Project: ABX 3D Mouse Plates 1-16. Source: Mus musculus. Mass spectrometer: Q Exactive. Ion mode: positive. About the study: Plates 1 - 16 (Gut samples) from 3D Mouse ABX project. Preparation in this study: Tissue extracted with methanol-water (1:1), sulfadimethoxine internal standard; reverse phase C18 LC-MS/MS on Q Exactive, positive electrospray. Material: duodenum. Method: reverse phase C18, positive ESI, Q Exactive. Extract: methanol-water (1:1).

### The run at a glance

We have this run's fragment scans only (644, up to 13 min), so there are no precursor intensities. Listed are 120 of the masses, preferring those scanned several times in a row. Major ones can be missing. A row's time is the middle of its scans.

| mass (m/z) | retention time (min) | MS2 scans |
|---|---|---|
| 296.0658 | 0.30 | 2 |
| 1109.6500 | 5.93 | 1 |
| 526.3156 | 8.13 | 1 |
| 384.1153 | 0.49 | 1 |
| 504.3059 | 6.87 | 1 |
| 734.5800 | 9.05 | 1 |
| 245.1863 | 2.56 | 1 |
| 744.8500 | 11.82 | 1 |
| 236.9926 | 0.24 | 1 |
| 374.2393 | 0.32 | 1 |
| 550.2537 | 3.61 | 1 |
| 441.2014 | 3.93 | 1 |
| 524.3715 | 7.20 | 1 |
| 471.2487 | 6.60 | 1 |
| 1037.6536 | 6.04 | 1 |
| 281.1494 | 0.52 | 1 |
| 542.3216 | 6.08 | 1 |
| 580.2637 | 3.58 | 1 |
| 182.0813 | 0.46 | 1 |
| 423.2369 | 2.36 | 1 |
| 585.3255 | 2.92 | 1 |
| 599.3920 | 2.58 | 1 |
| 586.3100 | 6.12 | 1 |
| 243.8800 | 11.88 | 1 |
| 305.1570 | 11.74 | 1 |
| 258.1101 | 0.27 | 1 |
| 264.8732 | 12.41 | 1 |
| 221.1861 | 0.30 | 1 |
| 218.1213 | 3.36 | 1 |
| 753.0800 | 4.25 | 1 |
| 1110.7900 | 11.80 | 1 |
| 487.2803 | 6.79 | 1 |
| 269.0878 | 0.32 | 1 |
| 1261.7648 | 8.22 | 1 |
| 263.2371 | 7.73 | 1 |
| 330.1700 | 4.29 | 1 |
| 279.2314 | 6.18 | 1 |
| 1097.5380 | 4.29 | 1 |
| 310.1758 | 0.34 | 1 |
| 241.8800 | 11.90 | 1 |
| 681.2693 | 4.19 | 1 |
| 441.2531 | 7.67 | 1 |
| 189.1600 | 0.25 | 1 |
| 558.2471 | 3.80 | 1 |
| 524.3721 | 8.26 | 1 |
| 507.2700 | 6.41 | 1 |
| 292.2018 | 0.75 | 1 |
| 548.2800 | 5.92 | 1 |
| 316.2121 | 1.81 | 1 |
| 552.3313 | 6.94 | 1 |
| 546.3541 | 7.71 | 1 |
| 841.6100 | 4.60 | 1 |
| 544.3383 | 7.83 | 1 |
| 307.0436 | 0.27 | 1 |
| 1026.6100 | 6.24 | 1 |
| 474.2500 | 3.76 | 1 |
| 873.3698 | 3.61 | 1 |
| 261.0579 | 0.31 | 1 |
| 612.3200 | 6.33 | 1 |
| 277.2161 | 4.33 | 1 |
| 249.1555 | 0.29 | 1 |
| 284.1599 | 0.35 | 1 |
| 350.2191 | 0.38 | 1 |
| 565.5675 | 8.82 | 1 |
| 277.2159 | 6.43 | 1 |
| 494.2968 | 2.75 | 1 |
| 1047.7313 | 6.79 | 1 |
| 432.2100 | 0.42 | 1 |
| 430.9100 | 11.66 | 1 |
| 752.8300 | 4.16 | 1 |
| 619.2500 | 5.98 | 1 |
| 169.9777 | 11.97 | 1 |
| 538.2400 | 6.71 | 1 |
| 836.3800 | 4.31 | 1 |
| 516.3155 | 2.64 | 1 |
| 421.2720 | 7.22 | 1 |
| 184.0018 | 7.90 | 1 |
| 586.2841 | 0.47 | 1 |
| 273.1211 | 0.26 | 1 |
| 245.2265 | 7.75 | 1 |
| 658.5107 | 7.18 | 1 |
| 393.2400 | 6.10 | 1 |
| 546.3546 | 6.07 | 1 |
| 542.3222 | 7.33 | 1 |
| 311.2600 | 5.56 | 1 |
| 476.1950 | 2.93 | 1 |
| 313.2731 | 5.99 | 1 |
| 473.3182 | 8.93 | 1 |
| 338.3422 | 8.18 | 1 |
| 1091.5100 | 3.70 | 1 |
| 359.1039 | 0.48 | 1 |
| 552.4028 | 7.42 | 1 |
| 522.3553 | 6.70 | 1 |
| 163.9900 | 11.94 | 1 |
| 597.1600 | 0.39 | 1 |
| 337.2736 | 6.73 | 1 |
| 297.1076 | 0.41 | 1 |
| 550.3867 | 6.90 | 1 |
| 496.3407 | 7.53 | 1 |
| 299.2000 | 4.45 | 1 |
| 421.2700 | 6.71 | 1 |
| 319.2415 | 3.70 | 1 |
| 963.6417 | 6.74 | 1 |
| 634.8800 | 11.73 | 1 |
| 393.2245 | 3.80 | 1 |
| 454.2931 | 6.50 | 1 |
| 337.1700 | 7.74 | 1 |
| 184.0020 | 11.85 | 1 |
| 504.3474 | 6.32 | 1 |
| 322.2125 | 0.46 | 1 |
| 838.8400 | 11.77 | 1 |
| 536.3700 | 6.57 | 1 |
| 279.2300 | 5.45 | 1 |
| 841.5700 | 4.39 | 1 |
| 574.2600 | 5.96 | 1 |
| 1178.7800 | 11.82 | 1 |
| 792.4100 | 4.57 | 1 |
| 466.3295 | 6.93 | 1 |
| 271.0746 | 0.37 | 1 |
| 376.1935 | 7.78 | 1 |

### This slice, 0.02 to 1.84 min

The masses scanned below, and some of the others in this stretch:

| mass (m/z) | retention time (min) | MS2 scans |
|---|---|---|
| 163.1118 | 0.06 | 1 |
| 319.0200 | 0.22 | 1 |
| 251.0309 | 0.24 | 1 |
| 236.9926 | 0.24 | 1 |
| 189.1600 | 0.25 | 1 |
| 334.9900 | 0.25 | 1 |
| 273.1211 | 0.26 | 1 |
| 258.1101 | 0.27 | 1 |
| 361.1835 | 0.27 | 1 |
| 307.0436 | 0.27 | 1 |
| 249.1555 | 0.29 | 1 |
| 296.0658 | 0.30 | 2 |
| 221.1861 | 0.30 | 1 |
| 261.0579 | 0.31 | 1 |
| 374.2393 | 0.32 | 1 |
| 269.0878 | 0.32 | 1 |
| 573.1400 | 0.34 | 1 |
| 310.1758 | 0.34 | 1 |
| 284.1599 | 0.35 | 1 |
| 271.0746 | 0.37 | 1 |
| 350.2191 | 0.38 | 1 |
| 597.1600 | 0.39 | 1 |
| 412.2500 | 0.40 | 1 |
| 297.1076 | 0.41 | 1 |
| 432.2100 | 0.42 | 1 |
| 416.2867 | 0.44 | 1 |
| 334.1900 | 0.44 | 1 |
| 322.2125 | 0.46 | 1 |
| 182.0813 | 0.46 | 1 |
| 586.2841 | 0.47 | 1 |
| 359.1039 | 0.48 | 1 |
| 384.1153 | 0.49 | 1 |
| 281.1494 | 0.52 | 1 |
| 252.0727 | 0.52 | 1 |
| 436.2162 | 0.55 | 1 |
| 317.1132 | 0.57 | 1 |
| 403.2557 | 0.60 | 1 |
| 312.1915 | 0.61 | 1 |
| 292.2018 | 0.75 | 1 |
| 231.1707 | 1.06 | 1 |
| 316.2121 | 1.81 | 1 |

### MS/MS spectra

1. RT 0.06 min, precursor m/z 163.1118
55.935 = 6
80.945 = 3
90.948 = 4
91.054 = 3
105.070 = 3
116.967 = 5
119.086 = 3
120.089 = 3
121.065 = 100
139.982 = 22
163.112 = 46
C11H15O+; most likely C11H14O as [M+H]+. No structure assigned.
Candidates for C11H14O [M+H]+, with the chance of each: 4'-Isopropylacetophenone, CC(=O)c1ccc(C(C)C)cc1: 0.44; something else: 0.56
Fragment ions: 163.112: C11H15O+ precursor; 121.065: C8H9O+ (C3H6 lost)

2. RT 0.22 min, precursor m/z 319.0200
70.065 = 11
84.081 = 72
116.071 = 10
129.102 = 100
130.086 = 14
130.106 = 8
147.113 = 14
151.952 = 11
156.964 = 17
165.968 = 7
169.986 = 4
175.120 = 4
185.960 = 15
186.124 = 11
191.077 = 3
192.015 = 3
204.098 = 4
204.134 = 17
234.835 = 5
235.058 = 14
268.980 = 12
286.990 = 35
Small ions: 116.071 C5H10NO2+, 84.081 C5H10N+, 70.065 C4H8N+. Commonly read as 84.081 (lysine or pipecolate immonium), though other structures fit.

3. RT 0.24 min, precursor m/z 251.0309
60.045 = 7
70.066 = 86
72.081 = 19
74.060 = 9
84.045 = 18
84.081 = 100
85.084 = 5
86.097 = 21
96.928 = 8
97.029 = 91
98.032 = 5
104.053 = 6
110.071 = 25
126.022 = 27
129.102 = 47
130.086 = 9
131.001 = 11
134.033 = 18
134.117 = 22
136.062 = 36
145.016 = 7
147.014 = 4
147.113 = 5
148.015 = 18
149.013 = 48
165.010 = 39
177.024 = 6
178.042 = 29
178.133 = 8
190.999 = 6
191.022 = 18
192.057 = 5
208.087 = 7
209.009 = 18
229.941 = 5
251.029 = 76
Small ions: 97.029 C5H5O2+.

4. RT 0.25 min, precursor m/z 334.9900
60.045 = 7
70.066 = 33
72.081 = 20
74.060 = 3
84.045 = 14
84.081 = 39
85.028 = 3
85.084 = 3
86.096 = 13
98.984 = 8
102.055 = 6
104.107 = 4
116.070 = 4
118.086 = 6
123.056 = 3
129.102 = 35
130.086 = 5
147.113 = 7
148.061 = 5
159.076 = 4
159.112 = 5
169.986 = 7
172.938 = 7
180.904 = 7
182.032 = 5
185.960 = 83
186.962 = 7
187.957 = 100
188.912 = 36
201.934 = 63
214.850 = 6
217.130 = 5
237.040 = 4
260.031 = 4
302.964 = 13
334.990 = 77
Likely inorganic or metal-containing ion.

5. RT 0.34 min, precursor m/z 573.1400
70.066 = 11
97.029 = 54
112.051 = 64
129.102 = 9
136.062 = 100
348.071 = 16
Small ions: 136.062 C5H6N5+, 129.102 C6H13N2O+, 112.051 C4H6N3O+, 97.029 C5H5O2+, 70.066 C4H8N+. Commonly read as 136.062 (protonated adenine), though other structures fit.

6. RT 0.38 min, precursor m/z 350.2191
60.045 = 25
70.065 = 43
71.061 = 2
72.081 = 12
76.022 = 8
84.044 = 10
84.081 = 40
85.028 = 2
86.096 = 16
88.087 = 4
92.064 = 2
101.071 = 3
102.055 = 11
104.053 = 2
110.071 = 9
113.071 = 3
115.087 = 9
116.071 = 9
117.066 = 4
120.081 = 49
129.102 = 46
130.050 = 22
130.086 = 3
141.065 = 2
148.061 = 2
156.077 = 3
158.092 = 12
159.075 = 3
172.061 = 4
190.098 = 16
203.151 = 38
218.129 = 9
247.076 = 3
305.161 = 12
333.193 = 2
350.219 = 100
C17H28N5O3+; most likely C17H27N5O3 as [M+H]+. No structure assigned. Likely class: Carboxylic acids and derivatives.
Candidates for C17H27N5O3 [M+H]+, with the chance of each: CN(C)C(=N)NCCCC(NC(=O)C(N)Cc1ccccc1)C(=O)O (in silico): 0.11; CN(C)C(=N)NCCCC(N)C(=O)NC(Cc1ccccc1)C(=O)O (in silico): 0.08; something else: 0.81
Fragment ions: 350.219: C17H28N5O3+ precursor; 333.193: C17H25N4O3+ (NH3 lost); 305.161: C15H21N4O3+ (C2H7N lost); 218.129: C12H16N3O+ (C5H12N2O2 lost); 203.151: C8H19N4O2+ (C9H9NO lost); 190.098: C10H12N3O+ (C7H16N2O2 lost); 158.092: C6H12N3O2+ (C11H16N2O lost); 156.077: C6H10N3O2+ (C11H18N2O lost); 130.086: C6H12NO2+; 130.050: C5H8NO3+; 129.102: C6H13N2O+; 120.081: C8H10N+; 117.066: C4H9N2O2+; 116.071: C5H10NO2+; 115.087: C5H11N2O+; 113.071: C5H9N2O+; 110.071: C5H8N3+; 102.055: C4H8NO2+; 101.071: C4H9N2O+; 88.087: C3H10N3+; 86.096: C5H12N+; 85.028: C4H5O2+; 84.081: C5H10N+; 84.044: C4H6NO+; 72.081: C4H10N+; 71.061: C3H7N2+; 70.065: C4H8N+; 60.045: C2H6NO+

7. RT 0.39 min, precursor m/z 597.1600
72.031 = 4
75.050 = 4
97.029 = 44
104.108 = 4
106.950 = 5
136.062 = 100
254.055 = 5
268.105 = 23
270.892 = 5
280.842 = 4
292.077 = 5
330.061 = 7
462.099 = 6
[M+H]+ of C20H25N10O10P; a weak lead is Nc1ncnc2c1ncn2C1OC(COP(=O)(O)OC2C(CO)OC(n3cnc4c(N)ncnc43)C2O)C(O)C1O or something close to it. Likely class: Purine nucleotides.
Candidates for C20H25N10O10P [M+H]+, with the chance of each: Nc1ncnc2c1ncn2C1OC(COP(=O)(O)OC2C(CO)OC(n3cnc4c(N)ncnc43)C2O)C(O)C1O: 0.32; Nc1ncnc2c1ncn2C1OC(COP(=O)(O)OC2C(O)C(CO)OC2n2cnc3c(N)ncnc32)C(O)C1O: 0.10; Nc1ncnc2c1ncn2C1OC(COP(=O)(O)OCC2OC(n3cnc4c(N)ncnc43)C(O)C2O)C(O)C1O: 0.04; COC1OC(n2cnc3c(N)ncnc32)C(O)C1OP(=O)(O)OCC1OC(n2cnc3c(N)ncnc32)C(O)C1O: 0.04; something else: 0.50
Fragment ions: 136.062: C5H6N5+; 97.029: C5H5O2+

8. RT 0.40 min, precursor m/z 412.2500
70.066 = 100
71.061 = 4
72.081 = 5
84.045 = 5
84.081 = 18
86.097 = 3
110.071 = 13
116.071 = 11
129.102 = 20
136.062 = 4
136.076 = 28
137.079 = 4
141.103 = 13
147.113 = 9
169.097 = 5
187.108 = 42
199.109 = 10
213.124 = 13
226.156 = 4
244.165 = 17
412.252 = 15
Small ions: 147.113 C6H15N2O2+, 141.103 C7H13N2O+, 136.076 C8H10NO+, 129.102 C6H13N2O+, 116.071 C5H10NO2+, 110.071 C5H8N3+, 84.081 C5H10N+, 84.045 C4H6NO+, 72.081 C4H10N+, 70.066 C4H8N+. Commonly read as 136.076 (tyrosine immonium), 84.081 (lysine or pipecolate immonium), 70.066 (proline immonium), though other structures fit.

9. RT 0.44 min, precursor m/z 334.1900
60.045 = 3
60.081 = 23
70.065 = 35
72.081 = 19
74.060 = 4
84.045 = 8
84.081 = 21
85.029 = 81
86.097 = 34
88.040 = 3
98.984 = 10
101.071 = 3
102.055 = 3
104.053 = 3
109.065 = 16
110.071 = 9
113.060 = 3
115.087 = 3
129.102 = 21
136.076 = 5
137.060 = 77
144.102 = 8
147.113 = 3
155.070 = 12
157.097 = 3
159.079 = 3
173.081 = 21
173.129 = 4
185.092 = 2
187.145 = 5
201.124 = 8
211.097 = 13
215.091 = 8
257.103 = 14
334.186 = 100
Small ions: 173.129 C8H17N2O2+, 155.070 C8H11O3+, 136.076 C8H10NO+, 129.102 C6H13N2O+, 110.071 C5H8N3+, 109.065 C7H9O+, 86.097 C5H12N+, 85.029 C4H5O2+, 84.081 C5H10N+, 84.045 C4H6NO+, 74.060 C3H8NO+, 72.081 C4H10N+, 70.065 C4H8N+, 60.081 C3H10N+. Commonly read as 86.097 (leucine or isoleucine immonium), 85.029 (the acylcarnitine marker), 84.081 (lysine or pipecolate immonium), though other structures fit.

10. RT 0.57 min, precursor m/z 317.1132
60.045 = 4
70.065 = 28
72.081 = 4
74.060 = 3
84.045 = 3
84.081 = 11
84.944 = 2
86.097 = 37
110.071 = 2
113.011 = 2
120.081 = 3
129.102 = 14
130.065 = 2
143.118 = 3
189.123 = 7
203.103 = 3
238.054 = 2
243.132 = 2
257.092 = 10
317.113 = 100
Formula C16H16N2O5 ([M+H]+), rings plus double bonds: 10. No structure assigned.
Fragment ions: 317.113: C16H17N2O5+ precursor; 257.092: C14H13N2O3+ (C2H4O2 lost); 130.065: C9H8N+ (C7H9NO5 lost); 120.081: C8H10N+ (C8H7NO5 lost); 84.081: C5H10N+; 84.045: C4H6NO+; 74.060: C3H8NO+; 72.081: C4H10N+; 70.065: C4H8N+; 60.045: C2H6NO+

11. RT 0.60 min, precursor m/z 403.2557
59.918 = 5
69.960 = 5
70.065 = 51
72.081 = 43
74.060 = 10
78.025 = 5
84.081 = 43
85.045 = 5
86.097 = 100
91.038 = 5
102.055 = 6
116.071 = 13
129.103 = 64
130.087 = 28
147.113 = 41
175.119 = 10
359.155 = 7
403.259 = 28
C18H35N4O6+; most likely C18H34N4O6 as [M+H]+. No structure assigned.
Fragment ions: 403.259: C18H35N4O6+ precursor; 175.119: C6H15N4O2+; 147.113: C6H15N2O2+; 130.087: C6H12NO2+; 129.103: C6H13N2O+; 116.071: C5H10NO2+; 102.055: C4H8NO2+; 91.038: C3H7O3+; 86.097: C5H12N+; 84.081: C5H10N+; 74.060: C3H8NO+; 72.081: C4H10N+; 70.065: C4H8N+

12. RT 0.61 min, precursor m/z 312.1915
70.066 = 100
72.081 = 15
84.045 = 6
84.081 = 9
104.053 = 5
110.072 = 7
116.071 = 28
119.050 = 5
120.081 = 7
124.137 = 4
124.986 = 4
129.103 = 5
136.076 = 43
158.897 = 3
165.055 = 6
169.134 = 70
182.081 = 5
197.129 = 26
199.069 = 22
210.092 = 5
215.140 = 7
C15H26N3O4+; most likely C15H25N3O4 as [M+H]+. No structure assigned.
Fragment ions: 215.140: C10H19N2O3+ (C5H7NO lost); 197.129: C10H17N2O2+ (C5H9NO2 lost); 182.081: C9H12NO3+ (C6H14N2O lost); 169.134: C9H17N2O+ (C6H9NO3 lost); 165.055: C9H9O3+ (C6H17N3O lost); 136.076: C8H10NO+ (C7H16N2O3 lost); 129.103: C6H13N2O+ (C9H13NO3 lost); 120.081: C8H10N+ (C7H16N2O4 lost); 119.050: C8H7O+ (C7H19N3O3 lost); 116.071: C5H10NO2+ (C10H16N2O2 lost); 110.072: C5H8N3+; 84.081: C5H10N+; 84.045: C4H6NO+; 72.081: C4H10N+; 70.066: C4H8N+

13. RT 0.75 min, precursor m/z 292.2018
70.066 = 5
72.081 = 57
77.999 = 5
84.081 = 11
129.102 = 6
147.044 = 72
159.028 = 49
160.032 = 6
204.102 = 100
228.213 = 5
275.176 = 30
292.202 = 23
C16H26N3O2+; most likely C16H25N3O2 as [M+H]+. No structure assigned.
Candidates for C16H25N3O2 [M+H]+, with the chance of each: NCCCCNCCCNC(=O)C=Cc1ccc(O)cc1 (in silico): 0.19; p-Coumaroyl spermidine, NCCCNCCCCNC(=O)C=Cc1ccc(O)cc1: 0.13; something else: 0.68
Fragment ions: 292.202: C16H26N3O2+ precursor; 275.176: C16H23N2O2+ (NH3 lost); 204.102: C12H14NO2+ (C4H12N2 lost); 147.044: C9H7O2+ (C7H19N3 lost); 129.102: C6H13N2O+ (C10H13NO lost); 84.081: C5H10N+; 72.081: C4H10N+; 70.066: C4H8N+

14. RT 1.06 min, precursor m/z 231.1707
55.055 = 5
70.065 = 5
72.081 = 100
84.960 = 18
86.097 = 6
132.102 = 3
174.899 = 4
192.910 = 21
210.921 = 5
C11H23N2O3+; most likely C11H22N2O3 as [M+H]+. No structure assigned. Likely class: Carboxylic acids and derivatives.
Candidates for C11H22N2O3 [M+H]+, with the chance of each: Valylleucine, CC(C)CC(NC(=O)C(N)C(C)C)C(=O)O: 0.08; ValylIsoleucine, CCC(C)C(NC(=O)C(N)C(C)C)C(=O)O: 0.05; something else: 0.87
Fragment ions: 86.097: C5H12N+ (C6H11NO3 lost); 72.081: C4H10N+ (C7H13NO3 lost); 70.065: C4H8N+ (C7H15NO3 lost); 55.055: C4H7+ (C7H16N2O3 lost)

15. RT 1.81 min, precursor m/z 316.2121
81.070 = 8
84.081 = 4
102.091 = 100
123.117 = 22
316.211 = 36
C16H30NO5+; most likely C16H29NO5 as [M+H]+. No structure assigned. Likely class: Fatty Acyls.
Candidates for C16H29NO5 [M+H]+, with the chance of each: COC(=O)CCC(=O)OCCN1C(C)(C)CC(O)CC1(C)C: 0.10; CC1(C)CC(OC(=O)CCCC(=O)O)CC(C)(C)N1CCO (in silico): 0.04; COC(=O)CCC(=O)OC1CC(C)(C)N(CCO)C(C)(C)C1 (in silico): 0.04; something else: 0.82
Fragment ions: 316.211: C16H30NO5+ precursor; 123.117: C9H15+ (C7H15NO5 lost); 102.091: C5H12NO+; 84.081: C5H10N+; 81.070: C6H9+

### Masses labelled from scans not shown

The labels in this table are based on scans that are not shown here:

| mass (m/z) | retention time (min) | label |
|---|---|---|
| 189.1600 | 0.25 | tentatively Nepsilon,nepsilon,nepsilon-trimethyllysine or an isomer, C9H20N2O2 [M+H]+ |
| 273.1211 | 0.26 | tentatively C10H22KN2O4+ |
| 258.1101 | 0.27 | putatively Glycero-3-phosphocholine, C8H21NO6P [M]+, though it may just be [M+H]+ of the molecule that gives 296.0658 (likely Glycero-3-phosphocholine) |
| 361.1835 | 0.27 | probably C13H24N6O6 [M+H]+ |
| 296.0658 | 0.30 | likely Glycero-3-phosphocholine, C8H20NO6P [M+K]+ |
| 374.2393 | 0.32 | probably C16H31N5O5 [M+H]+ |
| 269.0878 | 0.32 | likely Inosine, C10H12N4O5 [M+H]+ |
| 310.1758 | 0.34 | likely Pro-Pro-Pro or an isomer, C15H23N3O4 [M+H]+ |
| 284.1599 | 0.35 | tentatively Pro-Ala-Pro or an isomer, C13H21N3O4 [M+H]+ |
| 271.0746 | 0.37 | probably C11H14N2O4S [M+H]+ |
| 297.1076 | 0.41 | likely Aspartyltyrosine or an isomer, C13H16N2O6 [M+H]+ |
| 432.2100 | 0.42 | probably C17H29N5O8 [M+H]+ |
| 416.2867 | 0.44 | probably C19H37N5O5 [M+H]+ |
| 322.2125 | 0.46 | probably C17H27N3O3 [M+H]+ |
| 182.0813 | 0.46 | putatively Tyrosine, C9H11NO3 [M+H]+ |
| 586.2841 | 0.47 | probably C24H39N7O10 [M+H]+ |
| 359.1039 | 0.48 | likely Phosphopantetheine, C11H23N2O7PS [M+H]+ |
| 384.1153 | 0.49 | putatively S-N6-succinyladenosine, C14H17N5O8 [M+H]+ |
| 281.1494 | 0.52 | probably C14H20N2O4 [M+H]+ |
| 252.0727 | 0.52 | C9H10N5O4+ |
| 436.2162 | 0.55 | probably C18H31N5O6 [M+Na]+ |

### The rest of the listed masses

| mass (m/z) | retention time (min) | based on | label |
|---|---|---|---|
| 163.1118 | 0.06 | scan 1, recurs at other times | probably C11H14O [M+H]+ (perhaps background, or a peak's tail) |
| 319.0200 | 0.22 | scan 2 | no label |
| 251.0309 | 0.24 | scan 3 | no label |
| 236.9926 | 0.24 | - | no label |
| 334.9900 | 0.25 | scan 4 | probably an inorganic or metal-containing ion |
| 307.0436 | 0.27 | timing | probably [M+K]+ of the molecule that gives 269.0878 (likely Inosine) |
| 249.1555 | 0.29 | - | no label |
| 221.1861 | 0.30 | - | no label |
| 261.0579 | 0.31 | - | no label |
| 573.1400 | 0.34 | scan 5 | no label |
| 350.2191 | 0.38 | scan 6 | probably C17H27N5O3 [M+H]+ |
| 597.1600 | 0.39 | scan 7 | tentatively Nc1ncnc2c1ncn2C1OC(COP(=O)(O)OC2C(CO)OC(n3cnc4c(N)ncnc43)C2O)C(O)C1O or an isomer, C20H25N10O10P [M+H]+ |
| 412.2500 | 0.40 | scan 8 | no label |
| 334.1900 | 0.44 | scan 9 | no label |
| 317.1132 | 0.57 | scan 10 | probably C16H16N2O5 [M+H]+ |
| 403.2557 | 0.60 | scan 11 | probably C18H34N4O6 [M+H]+ |
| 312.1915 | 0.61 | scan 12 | probably C15H25N3O4 [M+H]+ |
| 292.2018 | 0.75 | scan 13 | probably C16H25N3O2 [M+H]+ |
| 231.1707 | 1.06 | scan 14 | probably C11H22N2O3 [M+H]+ |
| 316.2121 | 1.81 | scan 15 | probably C16H29NO5 [M+H]+ |

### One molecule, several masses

- At 0.32 min, 2 masses probably come from one molecule, likely Inosine (C10H12N4O5): 269.0878 [M+H]+ and 307.0436 [M+K]+.